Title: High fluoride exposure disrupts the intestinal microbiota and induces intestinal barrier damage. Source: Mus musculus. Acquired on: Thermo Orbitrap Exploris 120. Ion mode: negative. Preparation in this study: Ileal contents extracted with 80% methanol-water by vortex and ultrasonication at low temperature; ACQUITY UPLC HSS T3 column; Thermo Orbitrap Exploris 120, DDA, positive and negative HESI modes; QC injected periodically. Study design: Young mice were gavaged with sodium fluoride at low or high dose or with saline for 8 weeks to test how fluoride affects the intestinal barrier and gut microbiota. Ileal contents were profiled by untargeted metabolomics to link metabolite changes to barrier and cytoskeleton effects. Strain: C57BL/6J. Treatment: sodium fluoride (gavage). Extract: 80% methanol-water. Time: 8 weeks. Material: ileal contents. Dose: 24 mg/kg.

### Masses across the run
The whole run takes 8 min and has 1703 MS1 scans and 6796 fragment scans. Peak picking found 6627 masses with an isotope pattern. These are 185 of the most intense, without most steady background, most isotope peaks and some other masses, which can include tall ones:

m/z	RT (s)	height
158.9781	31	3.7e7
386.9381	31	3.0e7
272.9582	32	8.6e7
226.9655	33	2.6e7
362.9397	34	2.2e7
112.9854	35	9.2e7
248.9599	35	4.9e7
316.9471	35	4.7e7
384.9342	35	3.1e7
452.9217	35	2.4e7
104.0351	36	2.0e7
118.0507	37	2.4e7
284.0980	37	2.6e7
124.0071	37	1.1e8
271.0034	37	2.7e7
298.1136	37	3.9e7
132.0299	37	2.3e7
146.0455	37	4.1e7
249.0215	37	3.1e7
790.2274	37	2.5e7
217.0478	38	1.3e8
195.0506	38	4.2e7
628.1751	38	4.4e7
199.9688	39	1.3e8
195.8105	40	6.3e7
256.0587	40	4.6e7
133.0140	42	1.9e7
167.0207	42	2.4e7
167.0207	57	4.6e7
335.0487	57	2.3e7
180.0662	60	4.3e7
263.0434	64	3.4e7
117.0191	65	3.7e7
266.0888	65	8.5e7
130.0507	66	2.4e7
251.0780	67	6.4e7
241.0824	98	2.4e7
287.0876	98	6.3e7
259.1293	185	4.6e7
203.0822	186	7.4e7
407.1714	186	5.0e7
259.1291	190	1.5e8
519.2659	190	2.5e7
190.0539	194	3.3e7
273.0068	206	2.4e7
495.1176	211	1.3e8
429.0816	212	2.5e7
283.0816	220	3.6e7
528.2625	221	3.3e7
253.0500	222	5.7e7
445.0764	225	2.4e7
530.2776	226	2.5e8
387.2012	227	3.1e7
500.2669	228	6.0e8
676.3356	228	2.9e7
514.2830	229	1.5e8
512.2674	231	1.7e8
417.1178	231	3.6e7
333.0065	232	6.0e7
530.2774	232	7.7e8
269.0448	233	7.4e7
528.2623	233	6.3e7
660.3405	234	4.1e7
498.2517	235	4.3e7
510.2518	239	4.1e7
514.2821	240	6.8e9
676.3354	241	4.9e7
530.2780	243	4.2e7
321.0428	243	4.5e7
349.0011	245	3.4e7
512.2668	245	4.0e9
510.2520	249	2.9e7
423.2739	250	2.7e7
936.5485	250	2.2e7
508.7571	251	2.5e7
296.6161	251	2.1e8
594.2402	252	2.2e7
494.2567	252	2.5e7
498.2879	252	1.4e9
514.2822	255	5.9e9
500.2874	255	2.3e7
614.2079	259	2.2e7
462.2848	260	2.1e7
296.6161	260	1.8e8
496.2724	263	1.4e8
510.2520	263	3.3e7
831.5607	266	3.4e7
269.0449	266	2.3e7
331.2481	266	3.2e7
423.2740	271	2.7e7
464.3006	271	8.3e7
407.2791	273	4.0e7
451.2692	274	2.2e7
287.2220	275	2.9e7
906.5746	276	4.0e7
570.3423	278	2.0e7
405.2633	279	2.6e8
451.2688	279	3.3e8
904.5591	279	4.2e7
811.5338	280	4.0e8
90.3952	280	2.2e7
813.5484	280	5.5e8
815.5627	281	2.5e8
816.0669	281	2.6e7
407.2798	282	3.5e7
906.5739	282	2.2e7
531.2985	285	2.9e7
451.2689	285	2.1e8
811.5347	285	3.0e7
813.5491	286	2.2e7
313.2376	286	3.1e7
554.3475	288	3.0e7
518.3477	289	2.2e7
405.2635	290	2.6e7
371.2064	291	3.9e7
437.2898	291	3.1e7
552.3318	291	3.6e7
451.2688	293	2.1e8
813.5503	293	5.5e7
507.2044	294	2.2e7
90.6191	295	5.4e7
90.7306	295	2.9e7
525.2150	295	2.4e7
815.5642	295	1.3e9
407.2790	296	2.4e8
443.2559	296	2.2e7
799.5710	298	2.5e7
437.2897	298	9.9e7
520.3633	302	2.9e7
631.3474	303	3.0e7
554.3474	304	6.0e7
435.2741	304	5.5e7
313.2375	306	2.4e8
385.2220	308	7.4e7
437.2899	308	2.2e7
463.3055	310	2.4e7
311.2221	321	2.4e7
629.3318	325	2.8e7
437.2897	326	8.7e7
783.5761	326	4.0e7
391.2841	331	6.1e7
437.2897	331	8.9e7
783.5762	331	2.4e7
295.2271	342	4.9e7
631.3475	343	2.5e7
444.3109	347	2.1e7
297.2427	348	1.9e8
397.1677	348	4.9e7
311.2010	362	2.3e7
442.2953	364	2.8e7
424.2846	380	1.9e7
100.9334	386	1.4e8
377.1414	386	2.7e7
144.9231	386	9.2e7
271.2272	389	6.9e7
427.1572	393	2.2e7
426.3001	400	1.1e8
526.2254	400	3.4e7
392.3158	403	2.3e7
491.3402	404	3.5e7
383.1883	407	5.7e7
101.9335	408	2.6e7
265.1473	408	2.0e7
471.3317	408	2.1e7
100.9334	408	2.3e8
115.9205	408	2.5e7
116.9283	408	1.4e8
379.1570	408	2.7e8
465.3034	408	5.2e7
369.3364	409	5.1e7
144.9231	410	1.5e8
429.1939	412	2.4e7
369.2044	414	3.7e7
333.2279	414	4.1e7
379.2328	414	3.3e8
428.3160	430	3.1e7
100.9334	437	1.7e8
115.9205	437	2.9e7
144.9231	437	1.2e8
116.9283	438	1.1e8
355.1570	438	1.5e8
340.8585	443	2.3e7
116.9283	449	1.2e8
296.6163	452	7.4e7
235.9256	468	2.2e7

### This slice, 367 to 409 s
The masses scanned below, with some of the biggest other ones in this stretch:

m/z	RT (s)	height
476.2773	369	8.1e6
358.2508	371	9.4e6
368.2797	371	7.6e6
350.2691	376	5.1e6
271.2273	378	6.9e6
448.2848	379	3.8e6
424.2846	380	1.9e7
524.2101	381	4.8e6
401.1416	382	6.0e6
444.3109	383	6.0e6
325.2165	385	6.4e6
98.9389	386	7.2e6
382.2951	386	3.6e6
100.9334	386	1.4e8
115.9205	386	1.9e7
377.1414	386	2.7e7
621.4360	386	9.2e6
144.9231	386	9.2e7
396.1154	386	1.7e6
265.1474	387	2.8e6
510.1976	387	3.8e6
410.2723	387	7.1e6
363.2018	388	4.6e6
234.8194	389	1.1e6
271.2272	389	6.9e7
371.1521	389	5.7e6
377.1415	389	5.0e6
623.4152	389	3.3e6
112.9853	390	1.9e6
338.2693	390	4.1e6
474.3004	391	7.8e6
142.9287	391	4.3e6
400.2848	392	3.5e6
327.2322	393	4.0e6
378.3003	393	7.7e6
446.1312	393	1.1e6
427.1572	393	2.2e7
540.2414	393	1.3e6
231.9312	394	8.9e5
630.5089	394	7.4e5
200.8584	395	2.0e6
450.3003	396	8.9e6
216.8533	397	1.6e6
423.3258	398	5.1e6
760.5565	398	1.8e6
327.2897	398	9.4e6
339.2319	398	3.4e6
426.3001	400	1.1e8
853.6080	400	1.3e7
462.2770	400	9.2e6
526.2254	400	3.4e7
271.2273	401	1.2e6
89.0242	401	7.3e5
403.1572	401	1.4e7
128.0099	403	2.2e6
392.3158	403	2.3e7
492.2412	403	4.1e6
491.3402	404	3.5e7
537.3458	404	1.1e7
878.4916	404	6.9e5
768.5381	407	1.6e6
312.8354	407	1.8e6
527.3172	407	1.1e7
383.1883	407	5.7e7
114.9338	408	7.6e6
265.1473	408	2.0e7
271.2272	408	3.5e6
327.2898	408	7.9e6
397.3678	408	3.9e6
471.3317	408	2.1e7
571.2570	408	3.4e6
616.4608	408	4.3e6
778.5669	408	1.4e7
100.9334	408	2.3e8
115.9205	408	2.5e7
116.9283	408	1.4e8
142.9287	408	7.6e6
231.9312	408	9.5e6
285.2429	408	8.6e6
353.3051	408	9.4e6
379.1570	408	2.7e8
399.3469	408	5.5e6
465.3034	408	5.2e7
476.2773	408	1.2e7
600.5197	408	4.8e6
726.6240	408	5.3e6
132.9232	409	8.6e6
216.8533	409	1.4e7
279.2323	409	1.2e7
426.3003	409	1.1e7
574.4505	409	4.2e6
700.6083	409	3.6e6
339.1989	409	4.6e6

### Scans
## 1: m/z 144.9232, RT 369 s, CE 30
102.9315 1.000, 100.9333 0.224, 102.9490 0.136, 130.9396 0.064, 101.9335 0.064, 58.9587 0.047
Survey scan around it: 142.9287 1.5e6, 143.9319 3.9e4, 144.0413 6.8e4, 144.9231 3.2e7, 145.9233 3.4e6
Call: Likely inorganic or metal-containing ion. (p = 0.80)

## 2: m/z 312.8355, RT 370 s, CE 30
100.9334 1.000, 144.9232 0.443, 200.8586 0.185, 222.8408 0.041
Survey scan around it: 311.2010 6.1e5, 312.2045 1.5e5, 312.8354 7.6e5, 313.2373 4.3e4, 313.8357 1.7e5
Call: Likely inorganic or metal-containing ion. (p = 0.80)

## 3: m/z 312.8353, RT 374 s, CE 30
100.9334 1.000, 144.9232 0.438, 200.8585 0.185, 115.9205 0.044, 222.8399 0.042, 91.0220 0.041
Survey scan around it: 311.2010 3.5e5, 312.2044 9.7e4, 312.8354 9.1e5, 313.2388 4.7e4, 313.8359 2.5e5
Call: Likely inorganic or metal-containing ion. (p = 0.80)

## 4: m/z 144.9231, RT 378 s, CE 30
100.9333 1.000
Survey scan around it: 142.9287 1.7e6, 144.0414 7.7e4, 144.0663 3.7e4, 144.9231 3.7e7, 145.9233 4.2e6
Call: Likely inorganic or metal-containing ion. A better scan would help confirm this. (p = 0.78)

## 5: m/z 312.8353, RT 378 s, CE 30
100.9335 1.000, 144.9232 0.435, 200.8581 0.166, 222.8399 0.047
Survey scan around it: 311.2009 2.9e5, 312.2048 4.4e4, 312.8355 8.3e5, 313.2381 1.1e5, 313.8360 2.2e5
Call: Likely inorganic or metal-containing ion. (p = 0.80)

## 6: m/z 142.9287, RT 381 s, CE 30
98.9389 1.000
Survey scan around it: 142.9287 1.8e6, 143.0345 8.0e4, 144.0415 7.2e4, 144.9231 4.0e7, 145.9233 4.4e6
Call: Likely inorganic or metal-containing ion. A better scan would help confirm this. (p = 0.78)

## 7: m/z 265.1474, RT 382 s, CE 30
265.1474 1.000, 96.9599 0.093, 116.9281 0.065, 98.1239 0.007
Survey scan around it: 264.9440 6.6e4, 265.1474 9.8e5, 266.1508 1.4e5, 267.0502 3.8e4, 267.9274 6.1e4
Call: Best ion formula, uncertain: C12H25O4S-. (p = 0.54).
Fragment ions:
96.9599 HO4S-
265.1474 C12H25O4S- precursor

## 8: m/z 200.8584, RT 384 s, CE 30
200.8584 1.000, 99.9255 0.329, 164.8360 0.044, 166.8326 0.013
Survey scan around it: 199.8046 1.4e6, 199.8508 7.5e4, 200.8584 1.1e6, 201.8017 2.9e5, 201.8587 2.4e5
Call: Likely inorganic or metal-containing ion. (p = 0.80)

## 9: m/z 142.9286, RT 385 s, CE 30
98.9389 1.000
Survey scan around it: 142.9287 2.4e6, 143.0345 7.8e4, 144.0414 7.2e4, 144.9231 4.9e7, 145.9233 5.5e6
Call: Likely inorganic or metal-containing ion. A better scan would help confirm this. (p = 0.78)

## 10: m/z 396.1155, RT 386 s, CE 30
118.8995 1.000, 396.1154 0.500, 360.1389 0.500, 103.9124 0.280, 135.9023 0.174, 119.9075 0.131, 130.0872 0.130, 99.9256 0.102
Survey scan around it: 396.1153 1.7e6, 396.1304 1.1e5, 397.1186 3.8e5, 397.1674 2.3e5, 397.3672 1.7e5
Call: Mass differences fit HCl to 360.1389.

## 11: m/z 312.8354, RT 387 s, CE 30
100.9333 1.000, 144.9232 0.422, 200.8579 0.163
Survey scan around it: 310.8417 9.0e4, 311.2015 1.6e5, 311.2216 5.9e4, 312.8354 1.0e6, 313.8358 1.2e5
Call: Likely inorganic or metal-containing ion. (p = 0.80)

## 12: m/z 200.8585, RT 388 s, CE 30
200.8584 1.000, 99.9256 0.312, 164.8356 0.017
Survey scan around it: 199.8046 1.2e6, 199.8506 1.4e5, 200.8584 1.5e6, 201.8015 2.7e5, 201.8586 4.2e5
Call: Likely inorganic or metal-containing ion. (p = 0.80)

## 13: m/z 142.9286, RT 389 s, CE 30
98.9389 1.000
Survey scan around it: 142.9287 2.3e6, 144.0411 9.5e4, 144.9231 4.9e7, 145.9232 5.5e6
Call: Likely inorganic or metal-containing ion. (p = 0.80)

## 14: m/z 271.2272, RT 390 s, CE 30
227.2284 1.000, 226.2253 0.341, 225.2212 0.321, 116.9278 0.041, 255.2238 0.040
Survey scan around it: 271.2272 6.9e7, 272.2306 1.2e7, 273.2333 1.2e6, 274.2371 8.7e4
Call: The ion is C16H31O3-. Much of the strong signal is not assigned to this ion.

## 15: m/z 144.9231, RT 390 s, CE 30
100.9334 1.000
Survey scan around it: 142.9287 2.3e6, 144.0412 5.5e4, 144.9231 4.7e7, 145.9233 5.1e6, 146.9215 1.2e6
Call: Likely inorganic or metal-containing ion. A better scan would help confirm this. (p = 0.78)

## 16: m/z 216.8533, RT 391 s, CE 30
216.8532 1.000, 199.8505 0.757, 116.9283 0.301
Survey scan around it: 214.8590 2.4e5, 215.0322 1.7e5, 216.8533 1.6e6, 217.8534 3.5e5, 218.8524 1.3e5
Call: Likely inorganic or metal-containing ion. (p = 0.80)

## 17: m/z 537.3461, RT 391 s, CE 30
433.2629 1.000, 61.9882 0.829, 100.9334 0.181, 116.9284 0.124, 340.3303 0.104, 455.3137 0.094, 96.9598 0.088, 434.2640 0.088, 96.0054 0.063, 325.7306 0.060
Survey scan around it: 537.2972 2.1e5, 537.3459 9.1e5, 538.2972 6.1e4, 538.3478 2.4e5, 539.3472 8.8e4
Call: Tentative formulas, best first: C28H49N4O4S-, score 0.08.

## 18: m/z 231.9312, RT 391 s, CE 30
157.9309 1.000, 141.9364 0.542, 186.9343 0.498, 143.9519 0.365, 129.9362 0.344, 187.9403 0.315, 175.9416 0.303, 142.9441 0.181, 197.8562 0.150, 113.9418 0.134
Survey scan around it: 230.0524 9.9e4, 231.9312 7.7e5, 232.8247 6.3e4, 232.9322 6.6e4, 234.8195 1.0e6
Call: Likely inorganic or metal-containing ion. (p = 0.80)

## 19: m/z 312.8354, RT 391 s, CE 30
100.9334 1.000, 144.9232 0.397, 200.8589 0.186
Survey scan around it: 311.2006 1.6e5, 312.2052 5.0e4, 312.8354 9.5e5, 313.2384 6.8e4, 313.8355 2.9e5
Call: Likely inorganic or metal-containing ion. (p = 0.80)

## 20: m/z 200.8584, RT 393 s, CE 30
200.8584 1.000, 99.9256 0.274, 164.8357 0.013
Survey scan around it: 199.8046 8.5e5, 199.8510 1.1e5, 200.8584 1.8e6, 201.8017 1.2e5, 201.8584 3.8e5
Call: Likely inorganic or metal-containing ion. A better scan would help confirm this. (p = 0.78)

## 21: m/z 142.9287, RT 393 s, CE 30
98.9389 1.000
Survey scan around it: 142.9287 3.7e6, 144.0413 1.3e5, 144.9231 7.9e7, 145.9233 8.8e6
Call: Likely inorganic or metal-containing ion. A better scan would help confirm this. (p = 0.78)

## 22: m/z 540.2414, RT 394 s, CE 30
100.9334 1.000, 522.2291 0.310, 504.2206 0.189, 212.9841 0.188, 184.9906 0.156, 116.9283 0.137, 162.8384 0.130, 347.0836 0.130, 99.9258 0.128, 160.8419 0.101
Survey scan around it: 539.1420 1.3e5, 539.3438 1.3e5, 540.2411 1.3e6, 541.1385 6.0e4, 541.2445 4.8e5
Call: Mass differences fit 2 H2O to 504.2206.

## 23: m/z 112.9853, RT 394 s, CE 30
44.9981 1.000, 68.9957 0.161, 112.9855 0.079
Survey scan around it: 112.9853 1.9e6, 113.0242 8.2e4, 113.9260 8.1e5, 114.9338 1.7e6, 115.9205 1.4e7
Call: Best ion formula, uncertain: C2F3O2-. Much of the strong signal is not assigned to this ion.

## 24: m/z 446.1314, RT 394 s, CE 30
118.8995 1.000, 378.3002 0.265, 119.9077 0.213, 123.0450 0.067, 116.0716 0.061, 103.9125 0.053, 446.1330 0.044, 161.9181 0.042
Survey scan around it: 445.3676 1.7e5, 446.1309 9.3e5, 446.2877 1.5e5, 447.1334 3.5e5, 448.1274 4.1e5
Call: Not annotated.

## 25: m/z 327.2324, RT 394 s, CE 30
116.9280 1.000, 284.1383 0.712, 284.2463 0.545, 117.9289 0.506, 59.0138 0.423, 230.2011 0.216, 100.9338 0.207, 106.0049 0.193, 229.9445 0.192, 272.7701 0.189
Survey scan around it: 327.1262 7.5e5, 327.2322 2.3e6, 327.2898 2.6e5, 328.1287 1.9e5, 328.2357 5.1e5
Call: The ion is C22H31O2-. A better scan would help confirm this. Much of the strong signal is not assigned to this ion.

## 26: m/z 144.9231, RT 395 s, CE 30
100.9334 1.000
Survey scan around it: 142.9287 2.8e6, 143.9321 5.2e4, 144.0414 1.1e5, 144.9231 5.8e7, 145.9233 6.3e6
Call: Likely inorganic or metal-containing ion. A better scan would help confirm this. (p = 0.78)

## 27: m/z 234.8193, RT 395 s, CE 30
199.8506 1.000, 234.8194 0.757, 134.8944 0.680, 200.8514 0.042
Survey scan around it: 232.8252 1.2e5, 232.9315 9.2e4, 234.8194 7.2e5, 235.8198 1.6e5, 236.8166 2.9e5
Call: Likely inorganic or metal-containing ion. (p = 0.80)

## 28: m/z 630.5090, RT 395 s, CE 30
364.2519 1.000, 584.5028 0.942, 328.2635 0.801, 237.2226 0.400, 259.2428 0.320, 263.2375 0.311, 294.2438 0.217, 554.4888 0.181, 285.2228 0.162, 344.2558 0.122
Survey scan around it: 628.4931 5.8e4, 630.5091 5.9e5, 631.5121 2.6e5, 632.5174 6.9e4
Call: The ion is C39H68NO5-. (p = 1.00). Class: Sphingolipids.
Fragment ions:
237.2226 C16H29O-
259.2428 C19H31-
263.2375 C18H31O-
294.2438 C18H32NO2-
328.2635 C22H34NO-
584.5028 C38H66NO3- (loss of CH2O2)

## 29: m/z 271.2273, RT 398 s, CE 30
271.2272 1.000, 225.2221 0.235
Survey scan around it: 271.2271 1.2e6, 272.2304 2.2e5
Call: The ion is C16H31O3-. (p = 1.00). Class: Fatty Acyls.
Fragment ions:
225.2221 C15H29O- (loss of CH2O2)
271.2272 C16H31O3- precursor

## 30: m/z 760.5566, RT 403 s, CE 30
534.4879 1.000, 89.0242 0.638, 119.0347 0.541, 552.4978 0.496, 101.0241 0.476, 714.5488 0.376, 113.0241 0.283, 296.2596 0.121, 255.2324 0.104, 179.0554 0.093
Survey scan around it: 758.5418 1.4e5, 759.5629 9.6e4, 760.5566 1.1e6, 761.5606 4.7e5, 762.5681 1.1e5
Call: The ion is C41H78NO11-. (p = 0.99). Class: Sphingolipids.
Fragment ions:
89.0242 C3H5O3-
101.0241 C4H5O3-
113.0241 C5H5O3-
119.0347 C4H7O4-
179.0554 C6H11O6-
255.2324 C16H31O2-
296.2596 C18H34NO2-
534.4879 C34H64NO3-
552.4978 C34H66NO4-

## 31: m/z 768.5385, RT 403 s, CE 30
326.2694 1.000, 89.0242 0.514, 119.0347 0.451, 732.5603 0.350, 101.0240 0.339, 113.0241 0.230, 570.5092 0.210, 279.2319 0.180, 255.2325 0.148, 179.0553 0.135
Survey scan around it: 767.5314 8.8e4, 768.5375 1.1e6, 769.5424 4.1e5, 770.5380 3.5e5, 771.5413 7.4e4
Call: C40H79ClNO10-; most likely C40H79NO10 as [M+Cl]-. No structure assigned. (p = 0.92).
Fragment ions:
89.0242 C3H5O3-
101.0240 C4H5O3-
113.0241 C5H5O3-
119.0347 C4H7O4-
179.0553 C6H11O6-
255.2325 C16H31O2-
279.2319 C18H31O2-
326.2694 C19H36NO3-
570.5092 C34H68NO5-
732.5603 C40H78NO10- (loss of HCl)

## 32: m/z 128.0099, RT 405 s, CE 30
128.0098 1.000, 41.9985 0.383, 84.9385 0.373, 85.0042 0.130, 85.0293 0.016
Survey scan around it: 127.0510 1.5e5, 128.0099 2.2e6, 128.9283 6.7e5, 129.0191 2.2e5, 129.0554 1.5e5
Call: The ion is C3H2N3O3-. (p = 1.00).
Fragment ions:
41.9985 CNO- (loss of C2H2N2O2)
85.0042 C2HN2O2- (loss of HNCO)
128.0098 C3H2N3O3- precursor

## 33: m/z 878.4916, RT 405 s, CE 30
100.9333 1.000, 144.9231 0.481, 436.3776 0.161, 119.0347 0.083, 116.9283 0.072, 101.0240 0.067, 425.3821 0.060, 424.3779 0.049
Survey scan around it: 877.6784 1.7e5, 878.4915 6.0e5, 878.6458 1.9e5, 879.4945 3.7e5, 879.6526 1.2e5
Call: Not annotated.

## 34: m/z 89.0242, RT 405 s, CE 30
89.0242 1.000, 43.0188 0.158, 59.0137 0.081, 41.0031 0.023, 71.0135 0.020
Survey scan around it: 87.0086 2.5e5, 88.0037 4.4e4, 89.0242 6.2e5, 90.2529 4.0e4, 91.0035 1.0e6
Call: The ion is C3H5O3-. Possibly formed in the source. (p = 1.00).
Fragment ions:
41.0031 C2HO- (loss of CH4O2)
43.0188 C2H3O- (loss of CH2O2)
59.0137 C2H3O2- (loss of CH2O)
71.0135 C3H3O2- (loss of H2O)
89.0242 C3H5O3- precursor

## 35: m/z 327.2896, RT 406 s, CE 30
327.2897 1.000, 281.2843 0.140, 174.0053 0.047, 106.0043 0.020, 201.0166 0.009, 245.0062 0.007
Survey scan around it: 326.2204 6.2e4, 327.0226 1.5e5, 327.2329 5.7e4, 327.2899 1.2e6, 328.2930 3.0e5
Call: The ion is C20H39O3-. (p = 1.00).
Fragment ions:
281.2843 C19H37O- (loss of CH2O2)
327.2897 C20H39O3- precursor

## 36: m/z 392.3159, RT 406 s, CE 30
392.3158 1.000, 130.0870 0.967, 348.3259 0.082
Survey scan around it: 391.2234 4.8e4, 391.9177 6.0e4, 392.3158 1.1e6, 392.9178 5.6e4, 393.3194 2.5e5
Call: The ion is C24H42NO3-. (p = 1.00). Class: Carboxylic acids and derivatives.
Fragment ions:
130.0870 C6H12NO2-
348.3259 C23H42NO- (loss of CO2)
392.3158 C24H42NO3- precursor

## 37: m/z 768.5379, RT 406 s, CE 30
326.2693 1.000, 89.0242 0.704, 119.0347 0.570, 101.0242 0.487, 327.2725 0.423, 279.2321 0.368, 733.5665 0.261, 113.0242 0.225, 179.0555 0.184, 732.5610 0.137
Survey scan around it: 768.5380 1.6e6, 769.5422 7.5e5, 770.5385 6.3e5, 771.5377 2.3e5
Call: C40H79ClNO10-; most likely C40H79NO10 as [M+Cl]-. No structure assigned. (p = 0.92).
Fragment ions:
89.0242 C3H5O3-
101.0242 C4H5O3-
113.0242 C5H5O3-
119.0347 C4H7O4-
179.0555 C6H11O6-
279.2321 C18H31O2-
326.2693 C19H36NO3-
732.5610 C40H78NO10- (loss of HCl)

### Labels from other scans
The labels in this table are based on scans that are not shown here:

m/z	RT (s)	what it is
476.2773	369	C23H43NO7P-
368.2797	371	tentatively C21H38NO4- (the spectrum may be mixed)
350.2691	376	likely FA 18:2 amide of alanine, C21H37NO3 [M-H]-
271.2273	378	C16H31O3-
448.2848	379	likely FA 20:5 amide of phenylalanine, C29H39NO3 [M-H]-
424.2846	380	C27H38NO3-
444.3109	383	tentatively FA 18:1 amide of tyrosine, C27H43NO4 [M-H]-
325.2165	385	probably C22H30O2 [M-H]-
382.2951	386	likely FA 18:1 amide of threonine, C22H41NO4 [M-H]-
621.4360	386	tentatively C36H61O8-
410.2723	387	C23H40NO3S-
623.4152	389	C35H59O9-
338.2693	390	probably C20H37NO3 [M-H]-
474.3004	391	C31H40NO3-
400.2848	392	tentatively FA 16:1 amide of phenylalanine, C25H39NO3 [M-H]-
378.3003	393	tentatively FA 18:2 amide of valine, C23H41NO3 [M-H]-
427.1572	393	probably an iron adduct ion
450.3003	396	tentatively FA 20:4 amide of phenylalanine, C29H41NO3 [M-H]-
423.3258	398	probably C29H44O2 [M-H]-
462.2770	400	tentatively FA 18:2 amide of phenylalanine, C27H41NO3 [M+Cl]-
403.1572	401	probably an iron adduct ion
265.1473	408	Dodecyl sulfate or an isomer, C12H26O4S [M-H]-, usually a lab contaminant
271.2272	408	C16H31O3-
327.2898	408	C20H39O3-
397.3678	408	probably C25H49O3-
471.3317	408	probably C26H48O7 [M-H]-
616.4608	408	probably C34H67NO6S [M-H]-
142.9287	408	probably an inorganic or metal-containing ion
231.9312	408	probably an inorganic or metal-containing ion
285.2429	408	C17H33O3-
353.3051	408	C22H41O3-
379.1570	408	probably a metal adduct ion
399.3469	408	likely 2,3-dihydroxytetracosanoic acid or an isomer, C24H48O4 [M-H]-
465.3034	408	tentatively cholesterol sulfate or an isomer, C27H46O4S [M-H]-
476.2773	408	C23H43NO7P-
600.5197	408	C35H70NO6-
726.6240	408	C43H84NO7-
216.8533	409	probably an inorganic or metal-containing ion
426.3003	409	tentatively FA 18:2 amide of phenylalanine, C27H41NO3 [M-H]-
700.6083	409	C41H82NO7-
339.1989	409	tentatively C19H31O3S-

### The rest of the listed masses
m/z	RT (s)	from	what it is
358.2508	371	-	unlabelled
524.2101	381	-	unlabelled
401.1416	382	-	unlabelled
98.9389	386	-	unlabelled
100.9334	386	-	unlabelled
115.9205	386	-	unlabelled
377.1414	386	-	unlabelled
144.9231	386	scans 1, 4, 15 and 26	probably an inorganic or metal-containing ion
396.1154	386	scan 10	unlabelled
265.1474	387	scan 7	tentatively C12H25O4S-
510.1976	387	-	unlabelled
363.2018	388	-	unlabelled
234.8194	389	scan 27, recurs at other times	probably an inorganic or metal-containing ion (perhaps background, or a peak's tail)
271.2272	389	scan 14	probably C16H31O3- (the spectrum may be mixed)
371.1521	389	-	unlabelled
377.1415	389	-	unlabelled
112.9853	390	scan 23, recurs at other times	tentatively C2F3O2- (the spectrum may be mixed) (perhaps background, or a peak's tail)
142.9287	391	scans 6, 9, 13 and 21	probably an inorganic or metal-containing ion
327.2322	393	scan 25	probably C22H31O2- (the spectrum may be mixed)
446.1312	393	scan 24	unlabelled
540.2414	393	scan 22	unlabelled
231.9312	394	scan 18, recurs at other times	probably an inorganic or metal-containing ion (perhaps background, or a peak's tail)
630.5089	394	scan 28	C39H68NO5-
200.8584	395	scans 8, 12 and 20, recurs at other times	probably an inorganic or metal-containing ion (perhaps background, or a peak's tail)
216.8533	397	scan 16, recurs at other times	probably an inorganic or metal-containing ion (perhaps background, or a peak's tail)
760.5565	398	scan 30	C41H78NO11-
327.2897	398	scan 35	C20H39O3-
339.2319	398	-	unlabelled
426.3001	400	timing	probably [M-H]- of the molecule that gives 462.2770 (tentatively FA 18:2 amide of phenylalanine)
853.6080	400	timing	probably [2M-H]- of the molecule that gives 462.2770 (tentatively FA 18:2 amide of phenylalanine)
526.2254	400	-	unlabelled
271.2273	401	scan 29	C16H31O3-
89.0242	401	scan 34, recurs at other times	C3H5O3- (perhaps background, or a peak's tail)
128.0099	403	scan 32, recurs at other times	C3H2N3O3- (perhaps background, or a peak's tail)
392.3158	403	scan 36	C24H42NO3-
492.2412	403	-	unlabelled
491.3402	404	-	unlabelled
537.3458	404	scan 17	unlabelled
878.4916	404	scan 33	unlabelled
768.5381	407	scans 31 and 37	probably C40H79NO10 [M+Cl]-
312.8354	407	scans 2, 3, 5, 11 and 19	probably an inorganic or metal-containing ion
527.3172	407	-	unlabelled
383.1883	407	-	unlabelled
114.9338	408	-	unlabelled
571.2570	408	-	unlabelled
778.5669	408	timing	probably [M+HCOO]- of the molecule that gives 768.5381 (C40H79NO10)
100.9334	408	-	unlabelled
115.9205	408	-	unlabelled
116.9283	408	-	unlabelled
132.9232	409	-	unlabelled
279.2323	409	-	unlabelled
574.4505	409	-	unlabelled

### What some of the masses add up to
- At 400 s, 3 masses probably come from one molecule, tentatively FA 18:2 amide of phenylalanine (C27H41NO3): 462.2770 [M+Cl]-, 426.3001 [M-H]- and 853.6080 [2M-H]-.
- At 407 s, 2 masses probably come from one molecule, C40H79NO10: 768.5381 [M+Cl]- and 778.5669 [M+HCOO]-.